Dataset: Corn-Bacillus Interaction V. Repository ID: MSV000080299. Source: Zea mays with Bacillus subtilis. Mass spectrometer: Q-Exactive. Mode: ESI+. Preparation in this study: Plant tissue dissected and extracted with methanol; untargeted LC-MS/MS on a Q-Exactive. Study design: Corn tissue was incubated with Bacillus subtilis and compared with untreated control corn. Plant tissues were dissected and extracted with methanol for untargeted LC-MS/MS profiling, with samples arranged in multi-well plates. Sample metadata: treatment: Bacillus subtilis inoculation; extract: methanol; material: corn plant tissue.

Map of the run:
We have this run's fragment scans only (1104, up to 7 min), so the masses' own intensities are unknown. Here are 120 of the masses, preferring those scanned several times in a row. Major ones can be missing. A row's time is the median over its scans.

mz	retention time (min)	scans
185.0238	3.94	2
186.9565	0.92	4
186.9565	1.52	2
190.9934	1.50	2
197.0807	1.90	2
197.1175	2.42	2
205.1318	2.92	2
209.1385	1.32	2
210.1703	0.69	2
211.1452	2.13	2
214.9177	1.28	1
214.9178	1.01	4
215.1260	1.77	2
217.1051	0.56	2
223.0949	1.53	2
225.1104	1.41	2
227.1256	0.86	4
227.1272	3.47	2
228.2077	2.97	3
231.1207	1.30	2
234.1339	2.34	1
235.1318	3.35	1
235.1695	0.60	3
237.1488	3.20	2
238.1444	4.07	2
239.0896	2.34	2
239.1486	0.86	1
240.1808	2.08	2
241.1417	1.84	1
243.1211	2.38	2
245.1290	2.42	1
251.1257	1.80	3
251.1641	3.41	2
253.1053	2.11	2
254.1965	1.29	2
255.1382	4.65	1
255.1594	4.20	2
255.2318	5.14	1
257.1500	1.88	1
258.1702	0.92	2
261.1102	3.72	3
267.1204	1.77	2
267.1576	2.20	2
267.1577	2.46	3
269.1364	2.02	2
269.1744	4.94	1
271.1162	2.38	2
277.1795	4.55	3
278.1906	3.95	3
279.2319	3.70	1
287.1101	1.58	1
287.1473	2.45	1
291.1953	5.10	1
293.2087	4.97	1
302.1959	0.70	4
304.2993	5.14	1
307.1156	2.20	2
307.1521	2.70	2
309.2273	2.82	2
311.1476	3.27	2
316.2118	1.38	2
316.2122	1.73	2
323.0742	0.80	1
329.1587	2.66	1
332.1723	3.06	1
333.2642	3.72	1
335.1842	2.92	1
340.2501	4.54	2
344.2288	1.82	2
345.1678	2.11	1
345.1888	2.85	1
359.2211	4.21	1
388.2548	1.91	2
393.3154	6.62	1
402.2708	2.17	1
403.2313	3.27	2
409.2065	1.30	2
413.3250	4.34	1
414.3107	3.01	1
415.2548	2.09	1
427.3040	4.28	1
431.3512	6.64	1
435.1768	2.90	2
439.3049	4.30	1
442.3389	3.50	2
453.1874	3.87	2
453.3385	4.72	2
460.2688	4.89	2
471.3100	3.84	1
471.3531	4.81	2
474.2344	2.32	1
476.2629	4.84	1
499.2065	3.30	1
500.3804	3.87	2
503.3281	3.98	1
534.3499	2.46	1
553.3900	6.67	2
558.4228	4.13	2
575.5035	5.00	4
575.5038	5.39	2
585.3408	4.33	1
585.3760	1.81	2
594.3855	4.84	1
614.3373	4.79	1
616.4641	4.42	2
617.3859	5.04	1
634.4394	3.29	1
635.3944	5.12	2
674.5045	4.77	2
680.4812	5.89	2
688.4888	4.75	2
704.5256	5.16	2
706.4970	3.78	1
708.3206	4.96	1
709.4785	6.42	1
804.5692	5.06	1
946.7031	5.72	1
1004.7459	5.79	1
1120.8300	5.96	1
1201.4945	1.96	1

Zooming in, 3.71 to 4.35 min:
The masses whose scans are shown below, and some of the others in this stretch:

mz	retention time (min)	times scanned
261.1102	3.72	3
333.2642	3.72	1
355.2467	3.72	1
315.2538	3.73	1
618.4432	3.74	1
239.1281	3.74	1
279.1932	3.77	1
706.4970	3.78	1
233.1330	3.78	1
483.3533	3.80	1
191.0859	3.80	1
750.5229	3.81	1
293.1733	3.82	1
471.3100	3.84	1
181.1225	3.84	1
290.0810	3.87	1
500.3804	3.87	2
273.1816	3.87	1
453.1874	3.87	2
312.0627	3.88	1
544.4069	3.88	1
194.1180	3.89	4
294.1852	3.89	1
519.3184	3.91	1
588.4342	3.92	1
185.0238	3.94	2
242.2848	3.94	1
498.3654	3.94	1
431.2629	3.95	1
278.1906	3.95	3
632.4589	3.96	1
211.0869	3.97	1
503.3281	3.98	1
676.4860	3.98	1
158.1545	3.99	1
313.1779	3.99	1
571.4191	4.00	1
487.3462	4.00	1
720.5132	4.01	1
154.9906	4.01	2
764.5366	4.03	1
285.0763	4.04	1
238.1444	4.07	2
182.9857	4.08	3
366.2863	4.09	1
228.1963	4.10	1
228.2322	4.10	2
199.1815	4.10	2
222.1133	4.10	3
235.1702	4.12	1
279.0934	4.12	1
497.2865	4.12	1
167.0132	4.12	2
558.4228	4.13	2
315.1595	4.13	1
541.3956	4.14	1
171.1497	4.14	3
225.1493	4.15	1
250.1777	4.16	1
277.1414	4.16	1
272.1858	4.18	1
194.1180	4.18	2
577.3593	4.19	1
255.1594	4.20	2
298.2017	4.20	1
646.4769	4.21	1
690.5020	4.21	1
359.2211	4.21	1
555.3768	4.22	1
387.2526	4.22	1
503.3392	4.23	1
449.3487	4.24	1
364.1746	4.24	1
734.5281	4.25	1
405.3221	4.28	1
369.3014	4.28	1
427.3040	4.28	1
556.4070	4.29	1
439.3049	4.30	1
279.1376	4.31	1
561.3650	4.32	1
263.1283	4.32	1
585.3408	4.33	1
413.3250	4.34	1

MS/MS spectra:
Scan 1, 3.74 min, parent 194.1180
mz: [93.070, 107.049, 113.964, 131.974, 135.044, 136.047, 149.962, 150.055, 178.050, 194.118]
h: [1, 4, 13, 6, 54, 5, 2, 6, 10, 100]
Likely formula C11H15NO2 ([M+H]+, ion C11H16NO2+). (p = 0.73).
Annotated peaks:
107.049: C7H7O+
135.044: C8H7O2+
150.055: C8H8NO2+
194.118: precursor

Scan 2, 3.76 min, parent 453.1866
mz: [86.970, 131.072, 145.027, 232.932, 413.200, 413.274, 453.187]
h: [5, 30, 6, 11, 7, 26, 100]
Tentative composition C24H30NaO7+. Another ion of the same compound would help confirm this.

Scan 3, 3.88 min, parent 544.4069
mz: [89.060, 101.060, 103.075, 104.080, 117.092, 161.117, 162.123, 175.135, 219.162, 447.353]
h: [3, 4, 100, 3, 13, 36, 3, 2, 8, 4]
Likely formula C26H54O10 ([M+NH4]+, ion C26H58NO10+). (p = 0.97).
Annotated peaks:
101.060: C5H9O2+
103.075: C5H11O2+
161.117: C8H17O3+
Ranked candidates for C26H54O10 [M+NH4]+:
CC(O)COC(C)COC(C)COC(C)COC(C)COC(C)COC(C)COC(C)COCCO (in silico) 13%
CC(CO)OCC(C)OCC(C)OCC(C)OCC(C)OCC(C)OCC(C)OCC(C)OCCO (in silico) 8%
not listed 79%

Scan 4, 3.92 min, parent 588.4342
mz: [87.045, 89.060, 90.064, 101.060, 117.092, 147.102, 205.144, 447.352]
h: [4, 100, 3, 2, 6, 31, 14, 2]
Likely formula C28H58O11 ([M+NH4]+, ion C28H62NO11+). (p = 0.96).
Annotated peaks:
87.045: C4H7O2+
89.060: C4H9O2+
147.102: C7H15O3+
205.144: C10H21O4+
Ranked candidates for C28H58O11 [M+NH4]+:
CC(CO)OCC(C)OCC(C)OCC(C)OCC(C)OCC(C)OCC(C)OCC(C)OCCOCCO (in silico) 19%
CC(O)COC(C)COC(C)COC(C)COC(C)COC(C)COC(C)COC(C)COCCOCCO (in silico) 3%
not listed 78%

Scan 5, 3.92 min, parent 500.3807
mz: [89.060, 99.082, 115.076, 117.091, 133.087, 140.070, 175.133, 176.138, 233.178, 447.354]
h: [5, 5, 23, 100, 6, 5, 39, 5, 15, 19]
Likely PPG (8), CC(O)COC(C)COC(C)COC(C)COC(C)COC(C)COC(C)COC(C)CO (C24H50O9, [M+NH4]+). (p = 0.74).
Annotated peaks:
89.060: C4H9O2+ (piece *COC(C)CO)
99.082: C6H11O+
115.076: C6H11O2+
117.091: C6H13O2+
175.133: C9H19O3+
233.178: C15H23NO+•
Ranked candidates for C24H50O9 [M+NH4]+:
PPG (8), CC(O)COC(C)COC(C)COC(C)COC(C)COC(C)COC(C)COC(C)CO 74%
OCCCOCCCOCCCOCCCOCCCOCCCOCCCOCCCO 5%
CC(O)COC(C)COC(C)COC(C)COCC(C)OCC(C)OCC(C)OCC(C)O 4%
not listed 17%

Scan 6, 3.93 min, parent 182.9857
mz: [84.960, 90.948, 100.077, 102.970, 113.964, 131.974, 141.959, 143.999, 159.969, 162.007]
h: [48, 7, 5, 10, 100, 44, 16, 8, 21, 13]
Likely inorganic or metal-containing ion. (p = 0.80)

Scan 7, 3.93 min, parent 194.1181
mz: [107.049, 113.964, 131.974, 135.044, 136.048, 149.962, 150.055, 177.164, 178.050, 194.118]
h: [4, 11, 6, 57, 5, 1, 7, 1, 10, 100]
Likely formula C11H15NO2 ([M+H]+, ion C11H16NO2+). (p = 0.74).
Annotated peaks:
107.049: C7H7O+
135.044: C8H7O2+
150.055: C8H8NO2+
194.118: precursor

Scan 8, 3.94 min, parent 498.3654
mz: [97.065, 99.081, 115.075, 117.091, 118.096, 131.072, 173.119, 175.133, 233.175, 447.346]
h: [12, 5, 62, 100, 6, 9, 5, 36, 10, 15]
Likely formula C24H48O9 ([M+NH4]+, ion C24H52NO9+). (p = 0.91).
Annotated peaks:
97.065: C6H9O+
99.081: C6H11O+
115.075: C6H11O2+
117.091: C6H13O2+
175.133: C9H19O3+
233.175: C12H25O4+

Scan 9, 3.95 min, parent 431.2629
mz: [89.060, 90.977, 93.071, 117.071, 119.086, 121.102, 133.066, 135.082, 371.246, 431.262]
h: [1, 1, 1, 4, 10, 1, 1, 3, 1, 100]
Likely formula C20H40O8 ([M+Na]+, ion C20H40NaO8+). Another ion of the same compound would help confirm this. (p = 0.74).
Annotated peaks:
89.060: C4H9O2+
93.071: C7H9+
119.086: C9H11+
121.102: C9H13+
431.262: precursor

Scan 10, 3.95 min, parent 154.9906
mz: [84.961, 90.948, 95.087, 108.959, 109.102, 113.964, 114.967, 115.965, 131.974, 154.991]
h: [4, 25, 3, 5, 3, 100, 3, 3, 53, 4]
Likely inorganic or metal-containing ion. (p = 0.80)

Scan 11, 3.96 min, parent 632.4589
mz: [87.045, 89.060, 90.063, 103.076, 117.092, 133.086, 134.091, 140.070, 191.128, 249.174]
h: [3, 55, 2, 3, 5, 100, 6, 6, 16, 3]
Likely formula C30H62O12 ([M+NH4]+, ion C30H66NO12+). (p = 0.90). Class: Organooxygen compounds.
Annotated peaks:
89.060: C4H9O2+
117.092: C6H13O2+
133.086: C6H13O3+
191.128: C9H19O4+
Ranked candidates for C30H62O12 [M+NH4]+:
CC(CO)OCC(C)OCC(C)OCC(C)OCC(C)OCC(C)OCC(C)OCC(C)OCCOCCOCCO (in silico) 10%
not listed 90%

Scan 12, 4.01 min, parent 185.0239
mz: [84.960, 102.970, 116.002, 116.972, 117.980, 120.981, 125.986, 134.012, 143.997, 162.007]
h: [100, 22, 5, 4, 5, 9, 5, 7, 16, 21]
Probably not a sample metabolite as such: calcium adduct ion, CaC5H9N2O3+. (p = 0.93)

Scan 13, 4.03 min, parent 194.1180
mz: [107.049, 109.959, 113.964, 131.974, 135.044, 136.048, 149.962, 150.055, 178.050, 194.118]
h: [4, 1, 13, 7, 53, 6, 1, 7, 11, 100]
Likely formula C11H15NO2 ([M+H]+, ion C11H16NO2+). (p = 0.74).
Annotated peaks:
107.049: C7H7O+
135.044: C8H7O2+
150.055: C8H8NO2+
194.118: precursor

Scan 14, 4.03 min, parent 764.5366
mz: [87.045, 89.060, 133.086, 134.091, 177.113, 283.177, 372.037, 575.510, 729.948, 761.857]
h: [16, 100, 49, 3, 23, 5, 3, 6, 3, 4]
Tentative composition C36H78NO15+. (p = 0.65).
Annotated peaks:
87.045: C4H7O2+
89.060: C4H9O2+
133.086: C6H13O3+
177.113: C8H17O4+
283.177: C12H27O7+
Ranked candidates for C36H74O15 [M+NH4]+:
CCCCCCCCOCCOCCOCCOCCOCCOCCOCCOCCOCCOCCOCCOCCOCCOCCO 43%
not listed 57%

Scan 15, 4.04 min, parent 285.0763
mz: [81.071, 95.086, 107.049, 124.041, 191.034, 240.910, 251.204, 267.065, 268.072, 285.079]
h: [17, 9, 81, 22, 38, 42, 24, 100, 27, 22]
Likely formula C16H12O5 ([M+H]+, ion C16H13O5+). (p = 0.73).
Annotated peaks:
107.049: C7H7O+
191.034: C10H7O4+
267.065: C16H11O4+
268.072: C16H12O4+•

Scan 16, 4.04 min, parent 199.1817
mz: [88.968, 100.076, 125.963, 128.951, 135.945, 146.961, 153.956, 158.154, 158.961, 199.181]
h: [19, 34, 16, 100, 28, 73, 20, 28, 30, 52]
Tentative composition C11H23N2O+. Another ion of the same compound would help confirm this. Some main peaks are unassigned, so the spectrum may be mixed.

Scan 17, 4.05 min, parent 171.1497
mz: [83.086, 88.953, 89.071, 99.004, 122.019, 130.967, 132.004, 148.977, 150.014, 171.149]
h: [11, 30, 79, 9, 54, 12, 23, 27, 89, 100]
Tentative composition C9H19N2O+. Possibly formed in the source. Some main peaks are unassigned, so the spectrum may be mixed.

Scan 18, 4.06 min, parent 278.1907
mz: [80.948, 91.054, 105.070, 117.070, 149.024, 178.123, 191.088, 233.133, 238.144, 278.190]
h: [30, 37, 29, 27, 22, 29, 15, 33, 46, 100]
Ion formula C20H24N+; adduct and structure open.

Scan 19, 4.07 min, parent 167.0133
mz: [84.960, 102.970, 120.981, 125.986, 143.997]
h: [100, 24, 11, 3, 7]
Likely inorganic or metal-containing ion. (p = 0.80)

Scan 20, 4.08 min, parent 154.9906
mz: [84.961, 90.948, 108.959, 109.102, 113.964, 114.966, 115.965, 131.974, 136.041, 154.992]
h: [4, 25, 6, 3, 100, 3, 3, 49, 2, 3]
Likely inorganic or metal-containing ion. (p = 0.80)

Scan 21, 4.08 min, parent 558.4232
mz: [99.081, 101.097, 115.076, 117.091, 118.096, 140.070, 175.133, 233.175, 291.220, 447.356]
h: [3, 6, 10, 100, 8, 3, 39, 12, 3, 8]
Tentatively PPG (9), CC(O)COC(C)COC(C)COC(C)COC(C)COC(C)COC(C)COC(C)COC(C)CO (C27H56O10, [M+NH4]+). (p = 0.66). Class: Organooxygen compounds.
Annotated peaks:
101.097: C6H13O+
115.076: C6H11O2+
117.091: C6H13O2+
175.133: C9H19O3+
233.175: C12H25O4+
Ranked candidates for C27H56O10 [M+NH4]+:
PPG (9), CC(O)COC(C)COC(C)COC(C)COC(C)COC(C)COC(C)COC(C)COC(C)CO 66%
not listed 34%

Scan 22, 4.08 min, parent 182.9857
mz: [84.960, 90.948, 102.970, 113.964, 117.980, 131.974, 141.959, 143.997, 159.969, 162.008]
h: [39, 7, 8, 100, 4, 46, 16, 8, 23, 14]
Likely inorganic or metal-containing ion. (p = 0.80)

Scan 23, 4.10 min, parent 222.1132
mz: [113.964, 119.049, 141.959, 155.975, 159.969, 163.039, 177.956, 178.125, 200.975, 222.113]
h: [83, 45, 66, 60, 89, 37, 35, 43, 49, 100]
Tentative composition C12H16NO3+. This scan alone may not settle the call. Some main peaks are unassigned, so the spectrum may be mixed.

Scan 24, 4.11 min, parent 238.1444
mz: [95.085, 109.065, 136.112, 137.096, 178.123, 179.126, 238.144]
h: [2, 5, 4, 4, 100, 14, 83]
Likely formula C13H19NO3 ([M+H]+, ion C13H20NO3+). (p = 0.77).
Annotated peaks:
109.065: C7H9O+
136.112: C9H14N+
137.096: C9H13O+
178.123: C11H16NO+
238.144: precursor

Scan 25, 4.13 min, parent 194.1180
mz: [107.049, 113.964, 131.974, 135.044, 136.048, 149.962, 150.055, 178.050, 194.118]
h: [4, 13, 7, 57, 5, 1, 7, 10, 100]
Likely formula C11H15NO2 ([M+H]+, ion C11H16NO2+). (p = 0.74).
Annotated peaks:
107.049: C7H7O+
135.044: C8H7O2+
150.055: C8H8NO2+
194.118: precursor

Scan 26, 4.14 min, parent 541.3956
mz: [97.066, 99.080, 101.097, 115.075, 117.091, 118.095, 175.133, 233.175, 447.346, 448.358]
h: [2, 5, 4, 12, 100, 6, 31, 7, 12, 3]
Comes out with scan 21, and the two masses fit one molecule, C27H56O10, as [M+NH4]+ there and [M+H]+ here. Tentatively PPG (9), CC(O)COC(C)COC(C)COC(C)COC(C)COC(C)COC(C)COC(C)COC(C)CO (C27H56O10, [M+H]+). (p = 0.67).
Annotated peaks:
99.080: C6H11O+
101.097: C6H13O+
115.075: C6H11O2+
117.091: C6H13O2+
175.133: C9H19O3+
233.175: C12H25O4+
Ranked candidates for C27H56O10 [M+H]+:
PPG (9), CC(O)COC(C)COC(C)COC(C)COC(C)COC(C)COC(C)COC(C)COC(C)CO 67%
not listed 33%

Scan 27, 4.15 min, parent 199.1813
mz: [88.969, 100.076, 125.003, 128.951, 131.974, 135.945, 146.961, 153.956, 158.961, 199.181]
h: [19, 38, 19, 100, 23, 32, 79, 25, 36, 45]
Tentative composition C11H23N2O+. Another ion of the same compound would help confirm this. Some main peaks are unassigned, so the spectrum may be mixed.

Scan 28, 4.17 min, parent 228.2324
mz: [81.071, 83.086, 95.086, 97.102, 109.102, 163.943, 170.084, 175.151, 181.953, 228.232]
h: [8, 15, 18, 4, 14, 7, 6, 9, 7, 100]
Ion formula C14H30NO+; adduct and structure open. This scan alone may not settle the call.

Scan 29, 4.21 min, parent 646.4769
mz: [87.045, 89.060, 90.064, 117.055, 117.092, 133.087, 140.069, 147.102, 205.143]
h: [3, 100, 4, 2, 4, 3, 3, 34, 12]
Likely formula C31H64O12 ([M+NH4]+, ion C31H68NO12+). (p = 0.96).
Annotated peaks:
89.060: C4H9O2+
147.102: C7H15O3+
205.143: C10H21O4+
Ranked candidates for C31H64O12 [M+NH4]+:
CC(CO)OCC(C)OCC(C)OCC(C)OCC(C)OCC(C)OCC(C)OCC(C)OCC(C)OCCOCCO (in silico) 13%
COCC(O)COC(C)COC(C)COC(C)COC(C)COC(C)COC(C)COC(C)COC(C)COC(C)CO 6%
CC(O)COC(C)COC(C)COC(C)COC(C)COC(C)COC(C)COC(C)COC(C)COCCOCCO (in silico) 3%
not listed 78%

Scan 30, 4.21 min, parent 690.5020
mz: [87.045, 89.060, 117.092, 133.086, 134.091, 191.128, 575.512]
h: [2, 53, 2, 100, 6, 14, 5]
Likely formula C33H68O13 ([M+NH4]+, ion C33H72NO13+). (p = 0.91).
Annotated peaks:
89.060: C4H9O2+
133.086: C6H13O3+
191.128: C9H19O4+

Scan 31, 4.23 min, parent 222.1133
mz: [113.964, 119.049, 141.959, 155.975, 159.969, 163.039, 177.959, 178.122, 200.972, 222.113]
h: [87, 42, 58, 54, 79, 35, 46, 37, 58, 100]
Tentative composition C12H16NO3+. This scan alone may not settle the call. Some main peaks are unassigned, so the spectrum may be mixed.

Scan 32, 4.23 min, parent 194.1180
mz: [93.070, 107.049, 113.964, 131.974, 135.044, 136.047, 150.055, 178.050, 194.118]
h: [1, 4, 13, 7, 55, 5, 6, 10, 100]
Likely formula C11H15NO2 ([M+H]+, ion C11H16NO2+). (p = 0.74).
Annotated peaks:
107.049: C7H7O+
135.044: C8H7O2+
150.055: C8H8NO2+
194.118: precursor

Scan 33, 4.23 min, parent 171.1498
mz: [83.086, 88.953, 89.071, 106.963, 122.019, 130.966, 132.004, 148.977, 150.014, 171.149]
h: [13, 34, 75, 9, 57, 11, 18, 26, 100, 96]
Tentative composition C9H19N2O+. This spectrum alone may not be enough to confirm it. Some main peaks are unassigned, so the spectrum may be mixed.

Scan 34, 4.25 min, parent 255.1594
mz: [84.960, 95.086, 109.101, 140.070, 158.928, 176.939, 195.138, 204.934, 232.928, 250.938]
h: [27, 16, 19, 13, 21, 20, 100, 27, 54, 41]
Tentative composition C14H23O4+. This scan alone may not settle the call. Some main peaks are unassigned, so the spectrum may be mixed.

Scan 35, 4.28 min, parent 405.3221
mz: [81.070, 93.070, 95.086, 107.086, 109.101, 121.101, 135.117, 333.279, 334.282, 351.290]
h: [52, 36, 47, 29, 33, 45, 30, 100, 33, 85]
Likely formula C22H44O6 ([M+H]+, ion C22H45O6+). (p = 0.99).
Annotated peaks:
81.070: C6H9+
93.070: C7H9+
95.086: C7H11+
107.086: C8H11+
109.101: C8H13+
121.101: C9H13+
135.117: C10H15+
333.279: C22H37O2+
351.290: C22H39O3+
Ranked candidates for C22H44O6 [M+H]+:
CCCCCCCC(O)C(O)CCC(O)C(O)CCCCCCCCC(=O)O (in silico) 7%
3,5,10,14,15-pentahydroxy-12,16-dimethylicosan-2-one, CCCCC(C)C(O)C(O)CC(C)CC(O)CCCCC(O)CC(O)C(C)=O 7%
9,10,12,13-tetrahydroxydocosanoic acid, CCCCCCCCCC(O)C(O)CC(O)C(O)CCCCCCCC(=O)O 7%
not listed 79%

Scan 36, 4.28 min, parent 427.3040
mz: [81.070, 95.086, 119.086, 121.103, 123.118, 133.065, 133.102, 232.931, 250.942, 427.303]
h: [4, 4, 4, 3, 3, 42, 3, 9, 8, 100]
Appears at about the same time as scan 35, and together they fit one molecule, C22H44O6, as [M+H]+ there and [M+Na]+ here. So this ion is probably C22H44NaO6+.
Annotated peaks:
81.070: C6H9+
95.086: C7H11+
119.086: C9H11+
123.118: C9H15+
133.065: C9H9O+
133.102: C10H13+
427.303: precursor

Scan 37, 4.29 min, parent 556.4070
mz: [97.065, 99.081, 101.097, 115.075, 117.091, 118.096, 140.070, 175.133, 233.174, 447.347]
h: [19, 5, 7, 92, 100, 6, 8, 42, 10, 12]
Likely formula C27H54O10 ([M+NH4]+, ion C27H58NO10+). (p = 0.95).
Annotated peaks:
97.065: C6H9O+
99.081: C6H11O+
101.097: C6H13O+
115.075: C6H11O2+
117.091: C6H13O2+
175.133: C9H19O3+
233.174: C12H25O4+

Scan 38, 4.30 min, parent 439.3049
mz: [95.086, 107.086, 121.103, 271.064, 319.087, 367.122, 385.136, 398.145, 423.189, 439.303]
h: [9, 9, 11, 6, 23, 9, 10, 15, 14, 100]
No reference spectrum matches. No confident formula. By mass alone: 107.086 C8H11+, 95.086 C7H11+.

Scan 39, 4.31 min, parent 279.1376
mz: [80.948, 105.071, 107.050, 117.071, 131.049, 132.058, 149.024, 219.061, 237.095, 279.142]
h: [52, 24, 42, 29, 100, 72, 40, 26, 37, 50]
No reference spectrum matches. No confident formula. By mass alone: 105.071 C8H9+.

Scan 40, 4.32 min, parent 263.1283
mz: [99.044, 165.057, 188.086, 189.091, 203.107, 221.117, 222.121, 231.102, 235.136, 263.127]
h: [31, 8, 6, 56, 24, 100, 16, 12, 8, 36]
Ion formula C15H19O4+; adduct and structure open. (p = 1.00).
Annotated peaks:
99.044: C5H7O2+
189.091: C12H13O2+
203.107: C13H15O2+
221.117: C13H17O3+
231.102: C14H15O3+
263.127: precursor

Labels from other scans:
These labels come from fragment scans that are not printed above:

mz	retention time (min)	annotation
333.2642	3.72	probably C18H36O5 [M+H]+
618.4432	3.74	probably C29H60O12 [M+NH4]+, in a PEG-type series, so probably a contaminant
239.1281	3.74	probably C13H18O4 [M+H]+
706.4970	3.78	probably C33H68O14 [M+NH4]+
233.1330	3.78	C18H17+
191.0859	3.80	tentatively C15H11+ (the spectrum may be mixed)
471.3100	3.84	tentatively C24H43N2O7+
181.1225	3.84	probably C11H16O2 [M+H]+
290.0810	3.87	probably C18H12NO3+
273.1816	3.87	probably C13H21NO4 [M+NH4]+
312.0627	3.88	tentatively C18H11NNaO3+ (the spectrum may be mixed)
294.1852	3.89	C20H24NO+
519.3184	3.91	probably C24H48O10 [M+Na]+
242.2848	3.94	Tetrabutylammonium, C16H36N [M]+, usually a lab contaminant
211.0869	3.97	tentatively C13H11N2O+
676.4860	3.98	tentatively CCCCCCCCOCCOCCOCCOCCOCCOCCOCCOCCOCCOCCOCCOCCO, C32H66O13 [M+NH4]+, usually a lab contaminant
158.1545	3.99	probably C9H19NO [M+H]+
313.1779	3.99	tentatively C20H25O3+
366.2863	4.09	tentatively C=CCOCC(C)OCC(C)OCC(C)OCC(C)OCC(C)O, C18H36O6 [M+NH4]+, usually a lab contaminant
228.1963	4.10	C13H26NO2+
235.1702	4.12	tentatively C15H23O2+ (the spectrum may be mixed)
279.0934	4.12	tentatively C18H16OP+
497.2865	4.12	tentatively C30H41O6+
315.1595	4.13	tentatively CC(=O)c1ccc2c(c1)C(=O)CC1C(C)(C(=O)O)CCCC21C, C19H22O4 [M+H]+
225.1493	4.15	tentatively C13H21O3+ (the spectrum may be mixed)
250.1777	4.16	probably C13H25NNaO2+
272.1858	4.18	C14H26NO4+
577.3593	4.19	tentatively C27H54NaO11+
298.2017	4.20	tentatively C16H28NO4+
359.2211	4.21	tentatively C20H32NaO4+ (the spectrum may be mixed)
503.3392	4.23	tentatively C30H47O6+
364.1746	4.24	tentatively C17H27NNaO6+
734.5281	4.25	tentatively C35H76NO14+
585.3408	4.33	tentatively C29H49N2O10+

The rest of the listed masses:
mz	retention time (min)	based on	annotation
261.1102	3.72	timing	probably [M+Na]+ of the molecule that gives 239.1281 (C13H18O4)
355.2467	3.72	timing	probably [M+Na]+ of the molecule that gives 333.2642 (C18H36O5)
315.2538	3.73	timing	probably [M+H-H2O]+ of the molecule that gives 333.2642 (C18H36O5)
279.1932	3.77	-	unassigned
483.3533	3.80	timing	probably [M+H]+ of the molecule that gives 500.3804 (likely PPG (8)), usually a lab contaminant
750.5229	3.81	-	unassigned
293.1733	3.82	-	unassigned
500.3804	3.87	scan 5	likely PPG (8), C24H50O9 [M+NH4]+, usually a lab contaminant
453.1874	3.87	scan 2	tentatively C24H30NaO7+
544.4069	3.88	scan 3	probably C26H54O10 [M+NH4]+, in a PEG-type series, so probably a contaminant
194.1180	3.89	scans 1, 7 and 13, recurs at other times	probably C11H15NO2 [M+H]+ (perhaps background, or a peak's tail)
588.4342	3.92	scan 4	probably C28H58O11 [M+NH4]+, in a PEG-type series, so probably a contaminant
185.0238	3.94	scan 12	probably a calcium adduct ion
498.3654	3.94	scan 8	probably C24H48O9 [M+NH4]+
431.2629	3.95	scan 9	probably C20H40O8 [M+Na]+
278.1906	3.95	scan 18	probably C20H24N+
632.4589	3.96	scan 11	probably C30H62O12 [M+NH4]+, in a PEG-type series, so probably a contaminant
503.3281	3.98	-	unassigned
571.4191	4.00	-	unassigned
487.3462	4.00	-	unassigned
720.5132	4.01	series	probably an ethoxylated polymer, one of a series 44.026 Da apart in neutral mass
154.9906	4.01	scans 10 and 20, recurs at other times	probably an inorganic or metal-containing ion (perhaps background, or a peak's tail)
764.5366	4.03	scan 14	tentatively C36H78NO15+, in a PEG-type series, so probably a contaminant
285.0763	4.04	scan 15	probably C16H12O5 [M+H]+
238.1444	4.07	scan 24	probably C13H19NO3 [M+H]+
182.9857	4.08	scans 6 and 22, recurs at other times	probably an inorganic or metal-containing ion (perhaps background, or a peak's tail)
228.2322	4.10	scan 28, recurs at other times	probably C14H30NO+ (perhaps background, or a peak's tail)
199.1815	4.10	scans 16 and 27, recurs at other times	tentatively C11H23N2O+ (the spectrum may be mixed) (perhaps background, or a peak's tail)
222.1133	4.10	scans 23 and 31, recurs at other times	tentatively C12H16NO3+ (the spectrum may be mixed) (perhaps background, or a peak's tail)
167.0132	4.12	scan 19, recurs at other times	probably an inorganic or metal-containing ion (perhaps background, or a peak's tail)
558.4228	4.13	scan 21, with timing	probably [M+NH4]+ of the molecule that gives 541.3956 (tentatively PPG (9)), usually a lab contaminant
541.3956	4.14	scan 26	tentatively PPG (9), C27H56O10 [M+H]+, usually a lab contaminant
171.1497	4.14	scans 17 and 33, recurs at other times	tentatively C9H19N2O+ (the spectrum may be mixed) (perhaps background, or a peak's tail)
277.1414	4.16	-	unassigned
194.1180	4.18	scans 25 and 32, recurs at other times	probably C11H15NO2 [M+H]+ (perhaps background, or a peak's tail)
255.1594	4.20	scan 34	tentatively C14H23O4+ (the spectrum may be mixed)
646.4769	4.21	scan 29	probably C31H64O12 [M+NH4]+
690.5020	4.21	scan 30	probably C33H68O13 [M+NH4]+
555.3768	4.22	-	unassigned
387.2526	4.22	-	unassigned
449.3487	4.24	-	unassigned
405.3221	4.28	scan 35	probably C22H44O6 [M+H]+
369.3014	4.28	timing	probably [M+H-2H2O]+ of the molecule that gives 405.3221 (C22H44O6)
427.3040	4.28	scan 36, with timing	probably [M+Na]+ of the molecule that gives 405.3221 (C22H44O6)
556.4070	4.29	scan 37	probably C27H54O10 [M+NH4]+
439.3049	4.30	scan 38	unassigned
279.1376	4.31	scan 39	unassigned
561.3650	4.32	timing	probably [M+Na]+ of the molecule that gives 556.4070 (C27H54O10)
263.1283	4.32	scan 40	C15H19O4+
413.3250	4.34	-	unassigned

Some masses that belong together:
- At 3.72 min, 3 masses probably come from one molecule, C18H36O5: 333.2642 [M+H]+, 355.2467 [M+Na]+ and 315.2538 [M+H-H2O]+.
- At 3.74 min, 2 masses probably come from one molecule, C13H18O4: 239.1281 [M+H]+ and 261.1102 [M+Na]+.
- At 3.87 min, 2 masses probably come from one molecule, likely PPG (8) (C24H50O9), usually a lab contaminant: 500.3804 [M+NH4]+ and 483.3533 [M+H]+.
- At 4.14 min, 2 masses probably come from one molecule, tentatively PPG (9) (C27H56O10), usually a lab contaminant: 541.3956 [M+H]+ and 558.4228 [M+NH4]+.
- At 4.28 min, 3 masses probably come from one molecule, C22H44O6: 405.3221 [M+H]+, 427.3040 [M+Na]+ and 369.3014 [M+H-2H2O]+.
- At 4.29 min, 2 masses probably come from one molecule, C27H54O10: 556.4070 [M+NH4]+ and 561.3650 [M+Na]+.